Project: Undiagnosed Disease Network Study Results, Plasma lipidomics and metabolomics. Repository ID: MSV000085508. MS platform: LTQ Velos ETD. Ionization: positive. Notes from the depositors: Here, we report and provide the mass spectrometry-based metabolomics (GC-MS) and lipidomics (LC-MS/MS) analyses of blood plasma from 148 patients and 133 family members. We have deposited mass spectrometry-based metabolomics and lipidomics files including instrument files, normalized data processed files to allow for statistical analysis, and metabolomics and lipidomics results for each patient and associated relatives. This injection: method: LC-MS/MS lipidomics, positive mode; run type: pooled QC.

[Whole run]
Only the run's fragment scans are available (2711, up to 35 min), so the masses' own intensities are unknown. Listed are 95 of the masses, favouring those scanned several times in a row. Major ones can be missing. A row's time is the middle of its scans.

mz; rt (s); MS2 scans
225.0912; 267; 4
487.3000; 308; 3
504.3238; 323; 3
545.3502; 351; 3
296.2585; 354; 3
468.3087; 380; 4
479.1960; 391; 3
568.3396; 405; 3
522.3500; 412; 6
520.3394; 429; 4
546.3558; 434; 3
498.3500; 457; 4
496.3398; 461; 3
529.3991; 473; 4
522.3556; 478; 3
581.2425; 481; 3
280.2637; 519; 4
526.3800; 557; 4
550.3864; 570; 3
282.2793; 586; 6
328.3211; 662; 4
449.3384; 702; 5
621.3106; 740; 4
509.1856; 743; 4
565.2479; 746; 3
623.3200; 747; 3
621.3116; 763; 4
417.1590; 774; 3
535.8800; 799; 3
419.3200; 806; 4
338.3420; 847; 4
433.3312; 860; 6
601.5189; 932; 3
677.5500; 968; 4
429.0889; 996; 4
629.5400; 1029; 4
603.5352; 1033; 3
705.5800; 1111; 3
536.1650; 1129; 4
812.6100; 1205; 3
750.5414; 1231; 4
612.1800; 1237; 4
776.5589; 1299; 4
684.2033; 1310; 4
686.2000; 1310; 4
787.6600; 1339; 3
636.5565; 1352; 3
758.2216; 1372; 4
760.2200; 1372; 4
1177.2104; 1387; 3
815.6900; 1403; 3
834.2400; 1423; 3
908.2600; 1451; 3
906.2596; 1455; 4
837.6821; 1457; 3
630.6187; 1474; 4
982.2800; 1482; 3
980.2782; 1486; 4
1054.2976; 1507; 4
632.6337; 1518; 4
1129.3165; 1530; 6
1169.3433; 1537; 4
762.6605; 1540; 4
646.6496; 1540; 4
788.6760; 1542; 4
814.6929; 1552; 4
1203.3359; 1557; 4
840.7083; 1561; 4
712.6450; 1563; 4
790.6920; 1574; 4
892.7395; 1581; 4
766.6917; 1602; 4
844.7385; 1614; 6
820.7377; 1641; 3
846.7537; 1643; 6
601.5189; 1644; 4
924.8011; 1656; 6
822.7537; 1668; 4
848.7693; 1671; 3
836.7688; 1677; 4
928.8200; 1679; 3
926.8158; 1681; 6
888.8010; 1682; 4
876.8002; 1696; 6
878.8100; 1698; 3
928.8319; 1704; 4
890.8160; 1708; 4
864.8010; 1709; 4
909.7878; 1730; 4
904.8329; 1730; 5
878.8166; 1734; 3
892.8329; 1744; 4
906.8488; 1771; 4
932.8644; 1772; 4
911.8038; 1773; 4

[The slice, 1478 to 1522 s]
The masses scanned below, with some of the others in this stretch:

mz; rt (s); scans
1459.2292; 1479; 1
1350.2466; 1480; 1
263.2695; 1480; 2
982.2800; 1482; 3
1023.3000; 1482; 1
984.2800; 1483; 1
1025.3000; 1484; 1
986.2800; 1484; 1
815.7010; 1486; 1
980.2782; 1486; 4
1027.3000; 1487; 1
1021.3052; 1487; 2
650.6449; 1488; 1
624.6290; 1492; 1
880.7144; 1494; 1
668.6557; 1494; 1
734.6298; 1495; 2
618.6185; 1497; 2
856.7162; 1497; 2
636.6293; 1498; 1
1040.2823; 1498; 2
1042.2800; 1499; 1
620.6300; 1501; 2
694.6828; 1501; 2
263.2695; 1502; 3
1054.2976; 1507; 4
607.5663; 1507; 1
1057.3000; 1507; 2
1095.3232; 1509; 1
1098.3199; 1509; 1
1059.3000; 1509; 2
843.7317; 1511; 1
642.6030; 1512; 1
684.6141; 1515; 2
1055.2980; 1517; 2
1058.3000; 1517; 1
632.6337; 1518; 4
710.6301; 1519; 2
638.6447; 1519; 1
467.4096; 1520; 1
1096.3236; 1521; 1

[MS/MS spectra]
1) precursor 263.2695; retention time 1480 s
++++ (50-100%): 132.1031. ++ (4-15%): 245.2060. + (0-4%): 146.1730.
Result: Best ion formula, uncertain: C14H35N2O2+. A better scan would help confirm this.

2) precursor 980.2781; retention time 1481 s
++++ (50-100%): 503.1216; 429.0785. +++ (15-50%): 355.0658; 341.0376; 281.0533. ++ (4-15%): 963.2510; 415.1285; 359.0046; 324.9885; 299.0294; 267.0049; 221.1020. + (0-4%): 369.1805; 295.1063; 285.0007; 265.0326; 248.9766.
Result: Reads as siloxane background ion. A better scan would help confirm this.

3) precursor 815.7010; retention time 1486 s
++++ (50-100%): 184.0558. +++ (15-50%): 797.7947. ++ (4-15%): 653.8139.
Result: Best ion formula, uncertain: C47H96N2O6P+. Some main peaks are unassigned, so the spectrum may be mixed.

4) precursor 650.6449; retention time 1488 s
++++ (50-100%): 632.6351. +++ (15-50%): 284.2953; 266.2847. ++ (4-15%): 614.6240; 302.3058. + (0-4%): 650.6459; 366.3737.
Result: Tentatively the lipid Cer 42:1;O2 (C42H83NO3, [M+H]+).
Annotated peaks:
m/z 266.2847 C18H36N+
m/z 284.2953 C18H38NO+
m/z 302.3058 C18H40NO2+
m/z 614.6240 C42H80NO+ (2 H2O lost)
m/z 632.6351 C42H82NO2+ (H2O lost)
m/z 650.6459 C42H84NO3+ precursor

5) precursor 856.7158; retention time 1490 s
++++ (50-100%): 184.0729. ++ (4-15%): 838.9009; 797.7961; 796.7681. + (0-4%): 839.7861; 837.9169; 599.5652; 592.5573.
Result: ether phosphatidylcholine; PC O-42:2; C50H98NO7P; [M+H]+. Sum composition; the individual chains are not resolved.
Annotated peaks:
m/z 184.0729 C5H15NO4P+

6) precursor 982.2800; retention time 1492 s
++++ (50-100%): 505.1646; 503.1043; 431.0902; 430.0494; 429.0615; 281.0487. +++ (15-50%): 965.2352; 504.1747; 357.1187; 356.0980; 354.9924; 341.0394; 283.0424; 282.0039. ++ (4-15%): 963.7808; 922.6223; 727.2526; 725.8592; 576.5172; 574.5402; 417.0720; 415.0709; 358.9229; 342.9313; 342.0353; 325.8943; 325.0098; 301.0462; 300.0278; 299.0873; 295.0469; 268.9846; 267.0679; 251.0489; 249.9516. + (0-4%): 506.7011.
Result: Best ion formula, uncertain: C43H52NO25+. A better scan would help confirm this.
Annotated peaks:
m/z 354.9924 C13H7O12+
m/z 356.0980 C15H18NO9+
m/z 357.1187 C16H21O9+
m/z 415.0709 C13H19O15+
m/z 429.0615 C24H13O8+
m/z 504.1747 C39H22N+
m/z 505.1646 C32H25O6+

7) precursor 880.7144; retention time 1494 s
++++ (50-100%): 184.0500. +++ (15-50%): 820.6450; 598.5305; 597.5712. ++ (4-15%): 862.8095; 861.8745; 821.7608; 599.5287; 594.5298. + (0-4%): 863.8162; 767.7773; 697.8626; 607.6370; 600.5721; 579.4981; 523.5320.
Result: Tentatively the lipid PC O-44:4 (C52H98NO7P, [M+H]+). A better scan would help confirm this.
Annotated peaks:
m/z 598.5305 C36H73NO3P+

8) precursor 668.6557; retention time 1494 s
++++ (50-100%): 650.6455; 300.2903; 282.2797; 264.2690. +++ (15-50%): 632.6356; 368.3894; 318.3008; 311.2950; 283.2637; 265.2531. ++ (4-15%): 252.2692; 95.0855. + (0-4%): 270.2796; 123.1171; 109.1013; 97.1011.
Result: Likely the lipid Cer 42:0;O3 (C42H85NO4, [M+H]+).
Annotated peaks:
m/z 95.0855 C7H11+
m/z 252.2692 C17H34N+
m/z 264.2690 C18H34N+
m/z 265.2531 C18H33O+
m/z 282.2797 C18H36NO+
m/z 283.2637 C18H35O2+
m/z 300.2903 C18H38NO2+
m/z 311.2950 C20H39O2+
m/z 318.3008 C18H40NO3+
m/z 368.3894 C24H50NO+
m/z 632.6356 C42H82NO2+ (2 H2O lost)
m/z 650.6455 C42H84NO3+ (H2O lost)

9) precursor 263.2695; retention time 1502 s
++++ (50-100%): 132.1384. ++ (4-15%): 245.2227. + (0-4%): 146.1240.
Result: Best ion formula, uncertain: C14H35N2O2+. A better scan would help confirm this.
Annotated peaks:
m/z 132.1384 C7H18NO+

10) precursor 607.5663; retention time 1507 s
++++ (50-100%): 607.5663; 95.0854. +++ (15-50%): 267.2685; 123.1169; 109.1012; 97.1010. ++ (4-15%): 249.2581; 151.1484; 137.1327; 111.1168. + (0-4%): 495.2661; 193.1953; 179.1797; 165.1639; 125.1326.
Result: Composition C39H75O4+; not identified further.
Annotated peaks:
m/z 95.0854 C7H11+
m/z 97.1010 C7H13+
m/z 109.1012 C8H13+
m/z 111.1168 C8H15+
m/z 123.1169 C9H15+
m/z 125.1326 C9H17+
m/z 137.1327 C10H17+
m/z 151.1484 C11H19+
m/z 165.1639 C12H21+
m/z 249.2581 C18H33+
m/z 267.2685 C18H35O+
m/z 607.5663 C39H75O4+ precursor

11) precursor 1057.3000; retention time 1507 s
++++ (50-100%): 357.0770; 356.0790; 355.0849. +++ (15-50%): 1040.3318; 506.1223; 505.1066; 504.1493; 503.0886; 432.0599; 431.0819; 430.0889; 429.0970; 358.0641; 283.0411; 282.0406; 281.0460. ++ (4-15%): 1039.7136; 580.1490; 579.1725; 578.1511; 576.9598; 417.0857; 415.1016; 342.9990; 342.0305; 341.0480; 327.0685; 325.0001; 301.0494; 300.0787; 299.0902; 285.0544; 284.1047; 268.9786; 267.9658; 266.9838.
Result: Reads as siloxane background ion. A better scan would help confirm this.

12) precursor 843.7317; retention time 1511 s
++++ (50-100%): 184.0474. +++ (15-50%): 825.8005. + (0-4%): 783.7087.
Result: Best ion formula, uncertain: C49H100N2O6P+. A better scan would help confirm this.

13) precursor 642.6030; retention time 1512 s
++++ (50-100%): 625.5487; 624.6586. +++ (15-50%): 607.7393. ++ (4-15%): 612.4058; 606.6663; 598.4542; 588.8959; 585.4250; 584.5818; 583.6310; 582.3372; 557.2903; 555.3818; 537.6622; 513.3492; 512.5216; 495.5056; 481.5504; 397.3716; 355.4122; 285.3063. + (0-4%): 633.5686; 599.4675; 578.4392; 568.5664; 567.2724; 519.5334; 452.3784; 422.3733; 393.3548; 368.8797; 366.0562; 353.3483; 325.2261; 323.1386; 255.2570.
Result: Best ion formula, uncertain: C39H80NO5+.

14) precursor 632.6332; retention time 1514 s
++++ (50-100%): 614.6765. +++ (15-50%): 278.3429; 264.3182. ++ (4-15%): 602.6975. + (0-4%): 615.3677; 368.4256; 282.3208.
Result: Composition C42H82NO2+; not identified further. A better scan would help confirm this. Some main peaks are unassigned, so the spectrum may be mixed.

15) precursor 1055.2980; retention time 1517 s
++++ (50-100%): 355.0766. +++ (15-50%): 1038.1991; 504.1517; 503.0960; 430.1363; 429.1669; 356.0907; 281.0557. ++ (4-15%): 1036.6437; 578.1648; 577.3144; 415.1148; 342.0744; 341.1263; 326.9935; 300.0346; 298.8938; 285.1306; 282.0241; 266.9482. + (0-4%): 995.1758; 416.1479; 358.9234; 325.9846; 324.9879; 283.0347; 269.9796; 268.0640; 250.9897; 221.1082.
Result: Reads as siloxane background ion. A better scan would help confirm this.

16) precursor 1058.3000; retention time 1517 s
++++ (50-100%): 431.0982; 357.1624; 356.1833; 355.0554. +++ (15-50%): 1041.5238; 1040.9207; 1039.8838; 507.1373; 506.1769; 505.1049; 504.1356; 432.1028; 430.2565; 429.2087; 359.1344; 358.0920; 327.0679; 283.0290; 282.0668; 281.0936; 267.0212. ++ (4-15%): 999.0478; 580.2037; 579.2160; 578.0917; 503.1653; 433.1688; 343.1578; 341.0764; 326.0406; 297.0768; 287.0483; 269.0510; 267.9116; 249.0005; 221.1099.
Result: Reads as siloxane background ion. A better scan would help confirm this.

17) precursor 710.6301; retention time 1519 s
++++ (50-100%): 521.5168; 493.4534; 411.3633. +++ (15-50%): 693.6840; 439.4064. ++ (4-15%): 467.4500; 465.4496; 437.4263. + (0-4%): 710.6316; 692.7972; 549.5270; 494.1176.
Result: Composition C43H84NO6+; not identified further. A better scan would help confirm this.

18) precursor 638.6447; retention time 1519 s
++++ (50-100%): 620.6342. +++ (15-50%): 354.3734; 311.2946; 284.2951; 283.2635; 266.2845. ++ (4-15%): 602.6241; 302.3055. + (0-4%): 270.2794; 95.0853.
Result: Likely the lipid Cer 41:0;O2 (C41H83NO3, [M+H]+).
Annotated peaks:
m/z 266.2845 C18H36N+
m/z 283.2635 C18H35O2+
m/z 284.2951 C18H38NO+
m/z 302.3055 C18H40NO2+
m/z 311.2946 C20H39O2+
m/z 354.3734 C23H48NO+
m/z 602.6241 C41H80NO+ (2 H2O lost)
m/z 620.6342 C41H82NO2+ (H2O lost)

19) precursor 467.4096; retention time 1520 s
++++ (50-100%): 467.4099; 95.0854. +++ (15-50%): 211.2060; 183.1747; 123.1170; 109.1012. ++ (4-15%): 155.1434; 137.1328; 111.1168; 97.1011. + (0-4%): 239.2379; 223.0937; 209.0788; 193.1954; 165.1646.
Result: Best ion formula, uncertain: C29H55O4+.
Annotated peaks:
m/z 95.0854 C7H11+
m/z 97.1011 C7H13+
m/z 109.1012 C8H13+
m/z 111.1168 C8H15+
m/z 123.1170 C9H15+
m/z 137.1328 C10H17+
m/z 155.1434 C10H19O+
m/z 165.1646 C12H21+
m/z 183.1747 C12H23O+
m/z 211.2060 C14H27O+
m/z 239.2379 C16H31O+
m/z 467.4099 C29H55O4+ precursor

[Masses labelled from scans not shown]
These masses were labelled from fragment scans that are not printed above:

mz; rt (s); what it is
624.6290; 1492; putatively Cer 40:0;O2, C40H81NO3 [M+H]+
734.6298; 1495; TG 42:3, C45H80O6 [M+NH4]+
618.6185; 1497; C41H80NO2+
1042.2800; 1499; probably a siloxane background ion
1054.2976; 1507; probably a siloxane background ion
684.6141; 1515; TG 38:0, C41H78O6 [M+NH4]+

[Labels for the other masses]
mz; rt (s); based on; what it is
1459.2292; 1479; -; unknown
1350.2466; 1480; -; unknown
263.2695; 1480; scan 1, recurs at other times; tentatively C14H35N2O2+ (perhaps background, or a peak's tail)
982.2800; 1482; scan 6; tentatively C43H52NO25+
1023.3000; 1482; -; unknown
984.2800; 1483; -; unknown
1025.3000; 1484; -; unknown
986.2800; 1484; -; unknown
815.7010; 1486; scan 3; tentatively C47H96N2O6P+ (the spectrum may be mixed)
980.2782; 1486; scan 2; probably a siloxane background ion
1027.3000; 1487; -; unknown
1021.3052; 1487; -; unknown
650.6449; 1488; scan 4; tentatively Cer 42:1;O2, C42H83NO3 [M+H]+
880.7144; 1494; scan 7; tentatively PC O-44:4, C52H98NO7P [M+H]+
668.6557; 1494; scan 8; likely Cer 42:0;O3, C42H85NO4 [M+H]+
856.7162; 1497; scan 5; PC O-42:2, C50H98NO7P [M+H]+
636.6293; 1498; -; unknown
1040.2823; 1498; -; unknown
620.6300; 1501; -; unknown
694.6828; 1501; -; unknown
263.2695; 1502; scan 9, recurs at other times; tentatively C14H35N2O2+ (perhaps background, or a peak's tail)
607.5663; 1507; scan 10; C39H75O4+
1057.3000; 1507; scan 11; probably a siloxane background ion
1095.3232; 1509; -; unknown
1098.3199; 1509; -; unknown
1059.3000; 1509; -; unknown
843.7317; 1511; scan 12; tentatively C49H100N2O6P+
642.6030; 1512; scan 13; tentatively C39H80NO5+
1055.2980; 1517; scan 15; probably a siloxane background ion
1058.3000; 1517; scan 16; probably a siloxane background ion
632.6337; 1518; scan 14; probably C42H82NO2+ (the spectrum may be mixed)
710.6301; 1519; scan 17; probably C43H84NO6+
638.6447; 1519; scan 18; likely Cer 41:0;O2, C41H83NO3 [M+H]+
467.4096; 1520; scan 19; tentatively C29H55O4+
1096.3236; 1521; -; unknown